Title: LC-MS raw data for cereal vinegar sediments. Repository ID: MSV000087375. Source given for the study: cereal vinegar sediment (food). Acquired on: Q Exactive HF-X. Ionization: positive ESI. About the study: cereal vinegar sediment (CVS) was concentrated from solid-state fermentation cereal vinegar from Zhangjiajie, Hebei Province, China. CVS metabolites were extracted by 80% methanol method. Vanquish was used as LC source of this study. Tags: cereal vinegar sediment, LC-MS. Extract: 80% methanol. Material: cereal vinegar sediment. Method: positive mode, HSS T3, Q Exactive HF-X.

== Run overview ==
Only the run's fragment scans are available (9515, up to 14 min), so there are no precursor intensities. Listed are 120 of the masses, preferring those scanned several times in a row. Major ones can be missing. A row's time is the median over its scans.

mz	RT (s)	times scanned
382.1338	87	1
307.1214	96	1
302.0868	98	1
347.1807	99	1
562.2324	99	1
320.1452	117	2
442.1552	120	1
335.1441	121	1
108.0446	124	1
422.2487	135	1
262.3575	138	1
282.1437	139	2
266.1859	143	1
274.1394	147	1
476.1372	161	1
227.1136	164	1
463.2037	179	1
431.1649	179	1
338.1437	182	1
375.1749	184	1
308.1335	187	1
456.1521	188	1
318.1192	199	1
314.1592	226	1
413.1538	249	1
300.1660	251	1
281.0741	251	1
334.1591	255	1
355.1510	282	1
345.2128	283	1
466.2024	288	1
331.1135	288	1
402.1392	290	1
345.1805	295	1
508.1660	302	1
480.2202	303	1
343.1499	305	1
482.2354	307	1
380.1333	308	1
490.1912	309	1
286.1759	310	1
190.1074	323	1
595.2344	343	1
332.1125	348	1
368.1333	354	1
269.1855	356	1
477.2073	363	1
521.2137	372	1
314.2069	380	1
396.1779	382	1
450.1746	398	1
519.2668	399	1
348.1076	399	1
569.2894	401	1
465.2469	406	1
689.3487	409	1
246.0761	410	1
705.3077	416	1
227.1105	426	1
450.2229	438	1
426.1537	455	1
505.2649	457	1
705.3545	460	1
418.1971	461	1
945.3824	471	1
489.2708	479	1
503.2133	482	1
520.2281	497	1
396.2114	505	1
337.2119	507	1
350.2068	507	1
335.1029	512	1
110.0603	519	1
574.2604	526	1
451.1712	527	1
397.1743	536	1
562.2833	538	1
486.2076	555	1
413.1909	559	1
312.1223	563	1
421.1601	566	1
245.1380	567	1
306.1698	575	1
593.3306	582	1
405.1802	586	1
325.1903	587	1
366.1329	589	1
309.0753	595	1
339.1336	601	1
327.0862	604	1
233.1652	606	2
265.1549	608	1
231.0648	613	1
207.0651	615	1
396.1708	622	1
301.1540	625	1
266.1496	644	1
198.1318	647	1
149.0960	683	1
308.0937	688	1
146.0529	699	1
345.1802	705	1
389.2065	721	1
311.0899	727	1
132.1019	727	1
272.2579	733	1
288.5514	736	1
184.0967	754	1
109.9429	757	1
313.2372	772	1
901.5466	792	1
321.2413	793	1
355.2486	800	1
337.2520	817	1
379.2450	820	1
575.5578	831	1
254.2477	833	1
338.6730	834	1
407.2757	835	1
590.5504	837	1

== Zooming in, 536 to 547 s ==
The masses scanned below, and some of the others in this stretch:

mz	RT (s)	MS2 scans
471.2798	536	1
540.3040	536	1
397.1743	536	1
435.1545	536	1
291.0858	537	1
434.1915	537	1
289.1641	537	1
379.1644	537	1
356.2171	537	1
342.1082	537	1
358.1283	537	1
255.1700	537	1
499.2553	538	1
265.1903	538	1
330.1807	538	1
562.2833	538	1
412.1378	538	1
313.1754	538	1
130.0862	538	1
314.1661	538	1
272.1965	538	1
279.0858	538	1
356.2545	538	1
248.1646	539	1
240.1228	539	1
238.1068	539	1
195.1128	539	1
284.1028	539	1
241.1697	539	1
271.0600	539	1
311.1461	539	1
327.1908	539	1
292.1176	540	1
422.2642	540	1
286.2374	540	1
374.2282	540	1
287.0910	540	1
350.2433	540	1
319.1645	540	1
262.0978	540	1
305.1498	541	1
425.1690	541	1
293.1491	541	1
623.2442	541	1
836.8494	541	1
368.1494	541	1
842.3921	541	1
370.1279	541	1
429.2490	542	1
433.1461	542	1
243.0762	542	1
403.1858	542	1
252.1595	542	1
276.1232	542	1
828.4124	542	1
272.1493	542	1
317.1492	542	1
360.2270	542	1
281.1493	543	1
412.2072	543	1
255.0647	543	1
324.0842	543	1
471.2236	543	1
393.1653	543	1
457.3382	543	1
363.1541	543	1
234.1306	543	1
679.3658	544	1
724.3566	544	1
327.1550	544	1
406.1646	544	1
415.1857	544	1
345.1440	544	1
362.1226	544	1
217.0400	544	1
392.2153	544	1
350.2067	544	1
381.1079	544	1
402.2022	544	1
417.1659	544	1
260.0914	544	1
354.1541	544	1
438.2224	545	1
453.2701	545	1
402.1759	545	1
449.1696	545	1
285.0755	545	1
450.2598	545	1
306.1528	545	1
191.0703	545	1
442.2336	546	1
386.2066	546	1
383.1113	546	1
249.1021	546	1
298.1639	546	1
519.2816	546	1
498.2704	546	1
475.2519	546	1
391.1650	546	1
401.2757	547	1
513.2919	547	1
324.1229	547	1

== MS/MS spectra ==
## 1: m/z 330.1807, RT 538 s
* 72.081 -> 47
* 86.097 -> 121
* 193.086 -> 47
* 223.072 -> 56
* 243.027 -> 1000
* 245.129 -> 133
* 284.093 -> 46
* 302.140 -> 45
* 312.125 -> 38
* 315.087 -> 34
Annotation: Ion formula C18H24N3O3+; adduct and structure open. Another ion of the same compound would help confirm this. Much of the strong signal is not assigned to this ion.

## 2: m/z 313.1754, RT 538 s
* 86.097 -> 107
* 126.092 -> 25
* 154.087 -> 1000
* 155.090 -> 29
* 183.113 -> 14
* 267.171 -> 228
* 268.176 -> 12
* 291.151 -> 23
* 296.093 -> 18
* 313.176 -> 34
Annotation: Ion formula probably C15H25N2O5+. Confidence 0.66. Likely class: Carboxylic acids and derivatives.
Fragment ions: 86.097 C5H12N+; 154.087 C8H12NO2+; 267.171 C14H23N2O3+ loss of CH2O2; 313.176 C15H25N2O5+ precursor

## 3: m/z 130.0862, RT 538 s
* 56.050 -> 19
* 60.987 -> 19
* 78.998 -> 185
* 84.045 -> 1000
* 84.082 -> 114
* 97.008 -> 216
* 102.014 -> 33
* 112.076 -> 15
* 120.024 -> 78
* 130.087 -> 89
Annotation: Ion formula C6H12NO2+; adduct and structure open. Confidence 1.00.
Fragment ions: 84.045 C4H6NO+ loss of C2H6O; 84.082 C5H10N+ loss of CH2O2; 130.087 C6H12NO2+ precursor

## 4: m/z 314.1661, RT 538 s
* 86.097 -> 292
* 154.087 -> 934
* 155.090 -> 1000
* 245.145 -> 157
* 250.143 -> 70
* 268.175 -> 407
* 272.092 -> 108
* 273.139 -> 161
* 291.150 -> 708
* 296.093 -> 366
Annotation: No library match. No formula scored well. Low-mass fragments fit 86.097 C5H12N+. Often a marker: 86.097 (leucine or isoleucine immonium); isomers are possible.

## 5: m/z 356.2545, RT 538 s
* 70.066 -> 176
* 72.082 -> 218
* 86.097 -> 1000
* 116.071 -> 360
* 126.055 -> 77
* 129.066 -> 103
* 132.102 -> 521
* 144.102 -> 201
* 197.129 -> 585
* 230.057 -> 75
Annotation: C18H34N3O4+; most likely C18H33N3O4 as [M+H]+. No structure assigned. Confidence 0.82. Likely class: Carboxylic acids and derivatives.
Structure candidates for C18H33N3O4 [M+H]+, most likely first: CCOC(=O)C1CCCN1C(=O)C(NC(=O)C(N)C(C)C)C(C)CC (in silico): 10%; CCOC(=O)C1CCCN1C(=O)C(NC(=O)C(N)CC(C)C)C(C)C (in silico): 3%; CCOC(=O)C1CCCN1C(=O)C(CC(C)C)NC(=O)C(N)C(C)C (in silico): 3%; other: 84%
Fragment ions: 70.066 C4H8N+; 72.082 C4H10N+; 86.097 C5H12N+; 116.071 C5H10NO2+; 126.055 C6H8NO2+; 129.066 C5H9N2O2+; 132.102 C6H14NO2+; 144.102 C7H14NO2+; 197.129 C10H17N2O2+

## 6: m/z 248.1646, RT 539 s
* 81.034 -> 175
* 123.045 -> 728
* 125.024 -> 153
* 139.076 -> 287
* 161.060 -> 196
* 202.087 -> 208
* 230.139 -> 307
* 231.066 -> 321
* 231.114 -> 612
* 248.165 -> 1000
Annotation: Ion formula probably C15H22NO2+.

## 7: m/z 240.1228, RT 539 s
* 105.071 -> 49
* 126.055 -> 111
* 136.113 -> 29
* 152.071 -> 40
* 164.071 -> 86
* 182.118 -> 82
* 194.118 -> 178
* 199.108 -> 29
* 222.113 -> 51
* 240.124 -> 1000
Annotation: Ion formula C12H18NO4+; adduct and structure open. Confidence 0.99.
Fragment ions: 105.071 C8H9+; 126.055 C6H8NO2+; 136.113 C9H14N+; 152.071 C8H10NO2+ loss of C4H8O2; 164.071 C9H10NO2+ loss of C3H8O2; 182.118 C10H16NO2+ loss of C2H2O2; 194.118 C11H16NO2+ loss of CH2O2; 222.113 C12H16NO3+ loss of H2O; 240.124 C12H18NO4+ precursor

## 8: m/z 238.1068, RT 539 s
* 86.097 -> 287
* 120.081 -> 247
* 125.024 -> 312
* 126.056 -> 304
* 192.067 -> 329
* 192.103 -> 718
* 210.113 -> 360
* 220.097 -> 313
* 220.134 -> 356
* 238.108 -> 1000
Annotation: Ion formula C12H16NO4+; adduct and structure open. Confidence 0.94.
Structure candidates for C12H15NO4 [M+H]+, most likely first: CC1=CC(=O)C2(OC2C(=O)CC(C)C)C(=O)N1: 9%; CC(=O)C1=C(C)NC(C)=C(C(C)=O)C1C(=O)O: 6%; other: 85%
Fragment ions: 86.097 C5H12N+; 120.081 C8H10N+; 125.024 C6H5O3+; 126.056 C6H8NO2+; 192.067 C10H10NO3+ loss of C2H6O; 192.103 C11H14NO2+ loss of CH2O2; 210.113 C11H16NO3+ loss of CO; 220.097 C12H14NO3+ loss of H2O; 238.108 C12H16NO4+ precursor

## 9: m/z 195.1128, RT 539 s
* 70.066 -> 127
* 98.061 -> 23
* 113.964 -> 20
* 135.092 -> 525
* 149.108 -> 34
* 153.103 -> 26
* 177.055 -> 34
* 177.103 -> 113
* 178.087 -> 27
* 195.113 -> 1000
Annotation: Ion formula C10H15N2O2+; adduct and structure open. Confidence 0.99.
Fragment ions: 70.066 C4H8N+; 98.061 C5H8NO+ loss of C5H7NO; 135.092 C8H11N2+ loss of C2H4O2; 149.108 C9H13N2+ loss of CH2O2; 153.103 C8H13N2O+ loss of C2H2O; 177.103 C10H13N2O+ loss of H2O; 178.087 C10H12NO2+ loss of NH3; 195.113 C10H15N2O2+ precursor

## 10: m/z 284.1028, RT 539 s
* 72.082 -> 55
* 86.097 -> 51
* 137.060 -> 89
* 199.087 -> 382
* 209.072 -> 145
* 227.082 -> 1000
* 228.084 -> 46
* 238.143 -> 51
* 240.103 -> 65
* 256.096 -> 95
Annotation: C15H14N3O3+; most likely C15H13N3O3 as [M+H]+. No structure assigned. Confidence 0.98.
Fragment ions: 137.060 C8H9O2+; 199.087 C12H11N2O+ loss of C3H3NO2; 209.072 C13H9N2O+ loss of C2H5NO2; 227.082 C13H11N2O2+ loss of C2H3NO

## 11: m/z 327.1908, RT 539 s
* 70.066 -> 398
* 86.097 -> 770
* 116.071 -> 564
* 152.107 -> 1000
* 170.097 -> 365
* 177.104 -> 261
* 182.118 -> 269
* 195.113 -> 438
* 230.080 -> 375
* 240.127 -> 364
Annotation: Ion formula probably C16H27N2O5+. Another ion of the same compound would help confirm this. Confidence 0.62.
Fragment ions: 70.066 C4H8N+; 86.097 C5H12N+; 116.071 C5H10NO2+; 152.107 C9H14NO+; 170.097 C12H12N+; 177.104 C10H13N2O+; 182.118 C10H16NO2+; 195.113 C10H15N2O2+; 240.127 C15H16N2O+•

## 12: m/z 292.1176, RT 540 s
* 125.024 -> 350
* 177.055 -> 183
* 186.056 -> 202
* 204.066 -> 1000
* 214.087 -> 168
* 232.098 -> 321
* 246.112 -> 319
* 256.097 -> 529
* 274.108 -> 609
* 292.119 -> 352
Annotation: Ion formula C15H18NO5+; adduct and structure open. Confidence 1.00.
Fragment ions: 125.024 C6H5O3+; 177.055 C10H9O3+; 186.056 C11H8NO2+; 204.066 C11H10NO3+ loss of C4H8O2; 214.087 C13H12NO2+ loss of C2H6O3; 232.098 C13H14NO3+ loss of C2H4O2; 256.097 C15H14NO3+ loss of 2 H2O; 274.108 C15H16NO4+ loss of H2O; 292.119 C15H18NO5+ precursor

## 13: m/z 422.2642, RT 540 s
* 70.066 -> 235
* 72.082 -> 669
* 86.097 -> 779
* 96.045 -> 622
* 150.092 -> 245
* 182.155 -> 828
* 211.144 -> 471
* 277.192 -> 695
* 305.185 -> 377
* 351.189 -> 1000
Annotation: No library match. No formula scored well. Low-mass fragments fit 96.045 C5H6NO+, 86.097 C5H12N+, 72.082 C4H10N+, 70.066 C4H8N+. Often a marker: 86.097 (leucine or isoleucine immonium), 70.066 (proline immonium); isomers are possible.

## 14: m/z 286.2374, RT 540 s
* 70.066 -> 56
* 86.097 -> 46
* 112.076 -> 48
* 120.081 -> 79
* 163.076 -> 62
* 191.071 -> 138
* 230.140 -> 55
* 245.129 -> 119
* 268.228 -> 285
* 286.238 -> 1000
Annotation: Ion formula probably C16H32NO3+. This spectrum alone may not be enough to confirm it.

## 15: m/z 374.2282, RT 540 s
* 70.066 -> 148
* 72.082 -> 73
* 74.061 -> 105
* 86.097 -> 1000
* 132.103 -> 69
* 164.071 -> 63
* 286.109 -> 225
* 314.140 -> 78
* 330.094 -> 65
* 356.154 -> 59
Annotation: C17H32N3O6+; most likely C17H31N3O6 as [M+H]+. No structure assigned. Confidence 0.91.
Fragment ions: 70.066 C4H8N+; 72.082 C4H10N+; 74.061 C3H8NO+; 86.097 C5H12N+; 132.103 C6H14NO2+; 164.071 C9H10NO2+

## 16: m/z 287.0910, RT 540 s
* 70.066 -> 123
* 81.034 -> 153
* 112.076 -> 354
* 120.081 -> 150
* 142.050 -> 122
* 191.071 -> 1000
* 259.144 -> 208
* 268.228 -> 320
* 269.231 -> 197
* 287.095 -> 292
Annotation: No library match. No formula scored well. Low-mass fragments fit 142.050 C6H8NO3+, 120.081 C8H10N+, 112.076 C6H10NO+, 81.034 C5H5O+, 70.066 C4H8N+. Often a marker: 120.081 (phenylalanine immonium); isomers are possible.

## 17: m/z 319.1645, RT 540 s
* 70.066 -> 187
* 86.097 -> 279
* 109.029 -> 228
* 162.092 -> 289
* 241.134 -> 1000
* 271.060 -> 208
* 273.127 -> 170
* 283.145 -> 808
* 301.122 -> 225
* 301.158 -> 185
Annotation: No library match. Candidate ion formulas, none certain: C17H23N2O4+, score 0.90. If right, neutral C17H22N2O4, [M+H]+. If C17H23N2O4+: peaks explained: 283.145 C17H19N2O2+, 241.134 C15H17N2O+, 162.092 C10H12NO+, 109.029 C6H5O2+, 86.097 C5H12N+, 70.066 C4H8N+. Neutral losses: 2 H2O to 283.145.

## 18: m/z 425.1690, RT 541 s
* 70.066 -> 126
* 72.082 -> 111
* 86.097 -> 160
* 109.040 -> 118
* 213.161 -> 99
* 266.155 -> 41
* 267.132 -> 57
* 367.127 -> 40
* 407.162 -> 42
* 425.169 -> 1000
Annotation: C21H26N2NaO6+; most likely C21H26N2O6 as [M+Na]+. No structure assigned. Another ion of the same compound would help confirm this. Confidence 0.76.
Fragment ions: 70.066 C4H8N+; 72.082 C4H10N+; 86.097 C5H12N+; 109.040 C5H5N2O+; 266.155 C18H20NO+; 267.132 C11H20N2NaO4+; 367.127 C18H20N2NaO5+ loss of C3H6O; 425.169 C21H26N2NaO6+ precursor

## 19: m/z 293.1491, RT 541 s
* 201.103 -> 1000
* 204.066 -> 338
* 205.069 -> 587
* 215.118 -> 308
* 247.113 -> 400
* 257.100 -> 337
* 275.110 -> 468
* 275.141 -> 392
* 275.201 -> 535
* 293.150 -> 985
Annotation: Ion formula probably C15H21N2O4+. This scan alone may not settle the call. Confidence 0.78.
Fragment ions: 201.103 C12H13N2O+ loss of C3H8O3; 204.066 C11H10NO3+ loss of C4H11NO; 215.118 C13H15N2O+ loss of C2H6O3; 275.141 C15H19N2O3+ loss of H2O; 293.150 C15H21N2O4+ precursor

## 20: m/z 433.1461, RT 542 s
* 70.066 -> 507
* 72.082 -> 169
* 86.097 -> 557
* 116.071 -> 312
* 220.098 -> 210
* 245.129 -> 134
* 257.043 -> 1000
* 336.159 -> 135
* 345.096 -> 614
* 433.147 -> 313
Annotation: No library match. Candidate ion formulas, none certain: C18H29N2O6S2+, score 0.19. Low-mass fragments fit 116.071 C5H10NO2+, 86.097 C5H12N+, 72.082 C4H10N+, 70.066 C4H8N+. Often a marker: 86.097 (leucine or isoleucine immonium), 70.066 (proline immonium); isomers are possible.

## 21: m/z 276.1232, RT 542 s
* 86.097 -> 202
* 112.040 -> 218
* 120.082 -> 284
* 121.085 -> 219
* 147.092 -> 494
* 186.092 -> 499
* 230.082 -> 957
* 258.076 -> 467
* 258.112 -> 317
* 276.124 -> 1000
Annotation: Ion formula C15H18NO4+; adduct and structure open. Confidence 0.99.
Fragment ions: 86.097 C5H12N+; 112.040 C5H6NO2+; 120.082 C8H10N+; 186.092 C12H12NO+ loss of C3H6O3; 230.082 C13H12NO3+ loss of C2H6O; 276.124 C15H18NO4+ precursor

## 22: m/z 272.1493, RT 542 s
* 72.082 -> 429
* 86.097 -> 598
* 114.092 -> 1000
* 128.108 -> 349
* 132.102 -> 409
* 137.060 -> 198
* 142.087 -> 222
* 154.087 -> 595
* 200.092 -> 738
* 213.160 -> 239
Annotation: Ion formula probably C13H22NO5+. Confidence 0.72.
Fragment ions: 72.082 C4H10N+; 86.097 C5H12N+; 114.092 C6H12NO+; 128.108 C7H14NO+; 132.102 C6H14NO2+; 137.060 C8H9O2+; 142.087 C7H12NO2+; 154.087 C8H12NO2+; 200.092 C9H14NO4+ loss of C4H8O

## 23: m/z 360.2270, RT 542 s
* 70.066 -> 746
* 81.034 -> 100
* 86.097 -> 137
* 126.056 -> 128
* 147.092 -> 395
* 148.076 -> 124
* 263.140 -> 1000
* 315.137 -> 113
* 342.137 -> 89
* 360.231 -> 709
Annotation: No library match. Candidate ion formulas, none certain: C20H30N3O3+, score 0.11. Low-mass fragments fit 147.092 C9H11N2+, 126.056 C6H8NO2+, 86.097 C5H12N+, 81.034 C5H5O+, 70.066 C4H8N+. Often a marker: 70.066 (proline immonium); isomers are possible.

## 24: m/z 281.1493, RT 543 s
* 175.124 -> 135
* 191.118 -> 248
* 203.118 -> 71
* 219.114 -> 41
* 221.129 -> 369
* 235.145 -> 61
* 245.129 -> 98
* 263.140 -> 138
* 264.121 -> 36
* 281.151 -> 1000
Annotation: Ion formula C14H21N2O4+; adduct and structure open. Confidence 0.99.
Fragment ions: 175.124 C11H15N2+; 191.118 C11H15N2O+ loss of C3H6O3; 203.118 C12H15N2O+ loss of C2H6O3; 219.114 C12H15N2O2+ loss of C2H6O2; 221.129 C12H17N2O2+ loss of C2H4O2; 235.145 C13H19N2O2+ loss of CH2O2; 245.129 C14H17N2O2+ loss of 2 H2O; 263.140 C14H19N2O3+ loss of H2O; 281.151 C14H21N2O4+ precursor

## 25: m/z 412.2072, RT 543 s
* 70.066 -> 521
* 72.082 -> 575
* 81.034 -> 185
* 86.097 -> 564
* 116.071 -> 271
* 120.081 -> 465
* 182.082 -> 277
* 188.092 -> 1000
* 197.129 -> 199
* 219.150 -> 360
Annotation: Ion formula probably C19H30N3O7+. Confidence 0.54.
Fragment ions: 70.066 C4H8N+; 72.082 C4H10N+; 81.034 C5H5O+; 86.097 C5H12N+; 116.071 C5H10NO2+; 120.081 C8H10N+; 182.082 C9H12NO3+; 188.092 C8H14NO4+; 197.129 C10H17N2O2+; 219.150 C13H19N2O+

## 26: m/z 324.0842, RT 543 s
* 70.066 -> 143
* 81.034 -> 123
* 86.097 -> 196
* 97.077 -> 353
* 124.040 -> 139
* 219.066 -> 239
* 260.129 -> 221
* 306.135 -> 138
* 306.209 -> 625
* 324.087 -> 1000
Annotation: Ion formula probably C16H15NNaO5+. Another ion of the same compound would help confirm this.

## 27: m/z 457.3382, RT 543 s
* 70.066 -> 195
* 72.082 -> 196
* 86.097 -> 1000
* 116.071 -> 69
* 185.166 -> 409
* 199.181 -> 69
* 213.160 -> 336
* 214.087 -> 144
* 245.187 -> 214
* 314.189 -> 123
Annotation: C23H45N4O5+; most likely C23H44N4O5 as [M+H]+. No structure assigned. Confidence 0.97.
Fragment ions: 70.066 C4H8N+; 72.082 C4H10N+; 86.097 C5H12N+; 116.071 C5H10NO2+; 185.166 C10H21N2O+; 199.181 C11H23N2O+; 213.160 C11H21N2O2+; 214.087 C13H12NO2+; 245.187 C12H25N2O3+

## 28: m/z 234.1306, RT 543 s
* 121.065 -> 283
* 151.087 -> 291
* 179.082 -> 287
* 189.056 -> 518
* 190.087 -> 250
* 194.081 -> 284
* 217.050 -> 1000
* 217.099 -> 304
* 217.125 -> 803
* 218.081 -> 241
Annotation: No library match. No formula scored well.

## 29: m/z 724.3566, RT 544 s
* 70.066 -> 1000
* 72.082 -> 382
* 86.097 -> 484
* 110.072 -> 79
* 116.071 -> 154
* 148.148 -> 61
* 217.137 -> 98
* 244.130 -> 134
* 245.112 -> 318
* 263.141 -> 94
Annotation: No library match. No formula scored well. Low-mass fragments fit 116.071 C5H10NO2+, 110.072 C5H8N3+, 86.097 C5H12N+, 72.082 C4H10N+, 70.066 C4H8N+. Often a marker: 86.097 (leucine or isoleucine immonium), 70.066 (proline immonium); isomers are possible.

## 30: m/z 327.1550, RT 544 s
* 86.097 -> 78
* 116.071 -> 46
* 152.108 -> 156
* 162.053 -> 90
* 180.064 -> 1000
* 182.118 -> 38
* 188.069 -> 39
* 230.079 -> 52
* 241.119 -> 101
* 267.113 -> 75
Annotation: Ion formula probably C15H23N2O6+. Confidence 0.72.
Fragment ions: 86.097 C5H12N+; 116.071 C5H10NO2+; 152.108 C9H14NO+; 241.119 C11H17N2O4+ loss of C4H6O2

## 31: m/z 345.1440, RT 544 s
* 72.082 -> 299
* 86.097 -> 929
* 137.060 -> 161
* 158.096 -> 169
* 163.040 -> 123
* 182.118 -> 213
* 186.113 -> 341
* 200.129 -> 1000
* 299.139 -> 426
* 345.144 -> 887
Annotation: Ion formula probably C18H21N2O5+. Confidence 0.89.
Fragment ions: 72.082 C4H10N+; 86.097 C5H12N+; 137.060 C8H9O2+; 158.096 C11H12N+; 163.040 C9H7O3+; 182.118 C10H16NO2+; 186.113 C9H16NO3+; 299.139 C17H19N2O3+ loss of CH2O2; 345.144 C18H21N2O5+ precursor

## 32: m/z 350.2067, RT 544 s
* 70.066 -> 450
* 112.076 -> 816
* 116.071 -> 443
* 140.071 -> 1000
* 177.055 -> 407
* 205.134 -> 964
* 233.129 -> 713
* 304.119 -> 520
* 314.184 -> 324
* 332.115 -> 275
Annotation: Ion formula probably C18H28N3O4+. Another ion of the same compound would help confirm this. Confidence 0.58.
Fragment ions: 70.066 C4H8N+; 112.076 C6H10NO+; 116.071 C5H10NO2+; 140.071 C7H10NO2+; 177.055 C10H9O3+; 205.134 C12H17N2O+; 233.129 C13H17N2O2+

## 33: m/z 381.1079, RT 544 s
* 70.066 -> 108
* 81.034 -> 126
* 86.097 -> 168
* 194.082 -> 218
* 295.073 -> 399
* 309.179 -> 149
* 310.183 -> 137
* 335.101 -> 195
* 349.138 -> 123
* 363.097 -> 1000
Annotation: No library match. No formula scored well. Low-mass fragments fit 81.034 C5H5O+, 70.066 C4H8N+.

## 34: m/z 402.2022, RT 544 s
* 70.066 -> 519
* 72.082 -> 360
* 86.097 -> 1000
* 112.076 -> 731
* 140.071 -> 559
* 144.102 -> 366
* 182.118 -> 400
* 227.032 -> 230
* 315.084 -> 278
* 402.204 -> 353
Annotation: C21H28N3O5+; most likely C21H27N3O5 as [M+H]+. No structure assigned. This scan alone may not settle the call. Confidence 0.84.
Structure candidates for C21H27N3O5 [M+H]+, most likely first: CC(=O)N1CCCC1C(=O)NC(Cc1ccccc1)C(=O)N1CCCC1C(=O)O (in silico): 16%; other: 84%
Fragment ions: 70.066 C4H8N+; 72.082 C4H10N+; 86.097 C5H12N+; 112.076 C6H10NO+; 140.071 C7H10NO2+; 144.102 C7H14NO2+; 182.118 C10H16NO2+; 402.204 C21H28N3O5+ precursor

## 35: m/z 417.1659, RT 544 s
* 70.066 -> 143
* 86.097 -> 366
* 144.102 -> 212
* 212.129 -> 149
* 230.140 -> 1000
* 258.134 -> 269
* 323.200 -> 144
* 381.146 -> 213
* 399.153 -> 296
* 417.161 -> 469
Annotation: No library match. Candidate ion formulas, none certain: C21H25N2O7+, score 0.83. If right, neutral C21H24N2O7, [M+H]+. If C21H25N2O7+: peaks explained: 381.146 C21H21N2O5+, 258.134 C12H20NO5+, 230.140 C11H20NO4+, 212.129 C11H18NO3+, 144.102 C7H14NO2+, 86.097 C5H12N+, 70.066 C4H8N+. Neutral losses: 2 H2O to 381.146.

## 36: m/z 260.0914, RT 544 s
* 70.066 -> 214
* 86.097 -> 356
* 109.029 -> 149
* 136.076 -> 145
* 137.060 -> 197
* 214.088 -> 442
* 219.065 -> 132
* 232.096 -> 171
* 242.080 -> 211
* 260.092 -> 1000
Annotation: Ion formula C14H14NO4+; adduct and structure open. Confidence 0.98.
Fragment ions: 70.066 C4H8N+; 109.029 C6H5O2+; 136.076 C8H10NO+; 137.060 C8H9O2+; 214.088 C13H12NO2+ loss of CH2O2; 260.092 C14H14NO4+ precursor

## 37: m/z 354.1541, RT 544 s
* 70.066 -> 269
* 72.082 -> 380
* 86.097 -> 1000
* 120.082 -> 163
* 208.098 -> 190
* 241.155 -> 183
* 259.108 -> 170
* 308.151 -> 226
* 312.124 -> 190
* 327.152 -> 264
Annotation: Ion formula probably C17H24NO7+. Confidence 0.81.
Fragment ions: 70.066 C4H8N+; 72.082 C4H10N+; 86.097 C5H12N+; 120.082 C8H10N+; 208.098 C11H14NO3+; 308.151 C16H22NO5+ loss of CH2O2

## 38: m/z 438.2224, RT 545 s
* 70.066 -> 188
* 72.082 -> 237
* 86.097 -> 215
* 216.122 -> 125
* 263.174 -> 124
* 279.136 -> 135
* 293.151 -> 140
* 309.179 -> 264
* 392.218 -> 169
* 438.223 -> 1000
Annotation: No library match. Candidate ion formulas, none certain: C21H32N3O7+, score 0.58; C17H38NNaO8P+, score 0.21. If right, neutral C21H31N3O7, [M+H]+. If C21H32N3O7+: peaks explained: 392.218 C20H30N3O5+, 293.151 C15H21N2O4+, 279.136 C14H19N2O4+, 86.097 C5H12N+, 72.082 C4H10N+, 70.066 C4H8N+. Neutral losses: CH2O2 to 392.218.

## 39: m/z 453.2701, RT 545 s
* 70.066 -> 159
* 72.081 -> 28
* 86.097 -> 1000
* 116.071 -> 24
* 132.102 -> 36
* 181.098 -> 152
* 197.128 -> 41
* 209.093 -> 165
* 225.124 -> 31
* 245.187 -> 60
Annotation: Ion formula C22H37N4O6+; adduct and structure open. Confidence 0.98.
Fragment ions: 70.066 C4H8N+; 86.097 C5H12N+; 181.098 C9H13N2O2+; 209.093 C10H13N2O3+; 245.187 C12H25N2O3+

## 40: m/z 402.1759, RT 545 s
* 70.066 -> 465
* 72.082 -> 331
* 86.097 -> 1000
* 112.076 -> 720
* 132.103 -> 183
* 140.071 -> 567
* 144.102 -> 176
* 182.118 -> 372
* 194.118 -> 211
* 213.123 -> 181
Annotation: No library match. No formula scored well. Low-mass fragments fit 140.071 C7H10NO2+, 132.103 C6H14NO2+, 112.076 C6H10NO+, 86.097 C5H12N+, 72.082 C4H10N+, 70.066 C4H8N+. Often a marker: 86.097 (leucine or isoleucine immonium), 70.066 (proline immonium); isomers are possible.

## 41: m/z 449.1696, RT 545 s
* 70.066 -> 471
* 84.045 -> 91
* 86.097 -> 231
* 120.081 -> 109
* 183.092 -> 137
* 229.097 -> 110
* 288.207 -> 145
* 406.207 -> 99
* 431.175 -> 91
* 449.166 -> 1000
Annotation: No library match. No formula scored well. Low-mass fragments fit 120.081 C8H10N+, 86.097 C5H12N+, 84.045 C4H6NO+, 70.066 C4H8N+. Often a marker: 120.081 (phenylalanine immonium), 86.097 (leucine or isoleucine immonium), 84.045 (glutamate or glutamine fragment); isomers are possible.

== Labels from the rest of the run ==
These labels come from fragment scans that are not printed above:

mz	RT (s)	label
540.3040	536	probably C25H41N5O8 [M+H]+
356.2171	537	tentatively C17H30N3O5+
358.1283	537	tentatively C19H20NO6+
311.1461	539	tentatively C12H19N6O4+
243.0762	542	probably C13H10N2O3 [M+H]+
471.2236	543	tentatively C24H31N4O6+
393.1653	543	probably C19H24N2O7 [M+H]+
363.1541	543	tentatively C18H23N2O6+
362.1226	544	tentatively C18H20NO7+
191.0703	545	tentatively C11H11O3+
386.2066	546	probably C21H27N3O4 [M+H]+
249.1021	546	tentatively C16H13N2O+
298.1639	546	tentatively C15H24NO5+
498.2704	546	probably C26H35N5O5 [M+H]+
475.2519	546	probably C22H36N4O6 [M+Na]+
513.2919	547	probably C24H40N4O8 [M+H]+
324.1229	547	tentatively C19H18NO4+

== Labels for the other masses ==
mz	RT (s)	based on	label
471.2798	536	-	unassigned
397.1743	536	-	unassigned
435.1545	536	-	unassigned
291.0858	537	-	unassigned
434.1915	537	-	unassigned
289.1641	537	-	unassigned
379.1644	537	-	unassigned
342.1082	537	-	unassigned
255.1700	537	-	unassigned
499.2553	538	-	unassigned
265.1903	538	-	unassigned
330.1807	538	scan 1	probably C18H24N3O3+ (the spectrum may be mixed)
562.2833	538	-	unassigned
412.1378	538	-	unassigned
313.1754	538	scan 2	tentatively C15H25N2O5+
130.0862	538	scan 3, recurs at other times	C6H12NO2+ (perhaps background, or a peak's tail)
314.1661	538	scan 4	unassigned
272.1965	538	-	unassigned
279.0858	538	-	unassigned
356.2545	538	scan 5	probably C18H33N3O4 [M+H]+
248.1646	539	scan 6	tentatively C15H22NO2+
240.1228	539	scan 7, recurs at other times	C12H18NO4+ (perhaps background, or a peak's tail)
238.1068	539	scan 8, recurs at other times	C12H16NO4+ (perhaps background, or a peak's tail)
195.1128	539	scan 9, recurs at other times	C10H15N2O2+ (perhaps background, or a peak's tail)
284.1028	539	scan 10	probably C15H13N3O3 [M+H]+
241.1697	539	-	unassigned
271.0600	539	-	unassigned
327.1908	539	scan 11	tentatively C16H27N2O5+
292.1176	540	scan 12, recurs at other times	C15H18NO5+ (perhaps background, or a peak's tail)
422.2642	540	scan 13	unassigned
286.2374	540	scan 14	tentatively C16H32NO3+
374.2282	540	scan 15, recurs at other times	probably C17H31N3O6 [M+H]+ (perhaps background, or a peak's tail)
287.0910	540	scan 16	unassigned
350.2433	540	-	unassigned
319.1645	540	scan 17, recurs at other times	unassigned (perhaps background, or a peak's tail)
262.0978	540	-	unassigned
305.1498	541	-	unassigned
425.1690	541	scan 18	probably C21H26N2O6 [M+Na]+
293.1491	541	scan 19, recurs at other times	tentatively C15H21N2O4+ (perhaps background, or a peak's tail)
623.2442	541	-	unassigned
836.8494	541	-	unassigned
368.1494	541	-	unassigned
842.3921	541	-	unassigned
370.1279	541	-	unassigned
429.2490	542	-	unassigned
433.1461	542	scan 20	unassigned
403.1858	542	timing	probably [M+H]+ of the molecule that gives 425.1690 (C21H26N2O6)
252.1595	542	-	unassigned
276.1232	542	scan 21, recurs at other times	C15H18NO4+ (perhaps background, or a peak's tail)
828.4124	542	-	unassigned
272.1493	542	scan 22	tentatively C13H22NO5+
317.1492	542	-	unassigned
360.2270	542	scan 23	unassigned
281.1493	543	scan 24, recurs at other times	C14H21N2O4+ (perhaps background, or a peak's tail)
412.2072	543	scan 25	tentatively C19H30N3O7+
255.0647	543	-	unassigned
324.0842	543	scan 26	tentatively C16H15NNaO5+
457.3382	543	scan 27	probably C23H44N4O5 [M+H]+
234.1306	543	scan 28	unassigned
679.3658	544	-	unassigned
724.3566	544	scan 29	unassigned
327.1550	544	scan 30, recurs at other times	tentatively C15H23N2O6+ (perhaps background, or a peak's tail)
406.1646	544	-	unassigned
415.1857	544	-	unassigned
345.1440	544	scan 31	tentatively C18H21N2O5+
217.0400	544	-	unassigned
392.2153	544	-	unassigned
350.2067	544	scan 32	tentatively C18H28N3O4+
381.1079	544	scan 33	unassigned
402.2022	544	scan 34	probably C21H27N3O5 [M+H]+
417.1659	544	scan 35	unassigned
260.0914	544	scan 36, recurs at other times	C14H14NO4+ (perhaps background, or a peak's tail)
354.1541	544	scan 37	tentatively C17H24NO7+
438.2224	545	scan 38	unassigned
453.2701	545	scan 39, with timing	probably [M+H]+ of the molecule that gives 475.2519 (C22H36N4O6)
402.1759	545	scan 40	unassigned
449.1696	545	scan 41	unassigned
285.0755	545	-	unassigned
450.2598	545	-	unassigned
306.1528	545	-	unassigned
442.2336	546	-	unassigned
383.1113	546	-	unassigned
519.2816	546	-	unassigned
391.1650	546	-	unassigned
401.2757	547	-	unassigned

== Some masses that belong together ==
- At 541 s, 2 masses probably come from one molecule, C21H26N2O6: 425.1690 [M+Na]+ and 403.1858 [M+H]+.
- At 546 s, 2 masses probably come from one molecule, C22H36N4O6: 475.2519 [M+Na]+ and 453.2701 [M+H]+.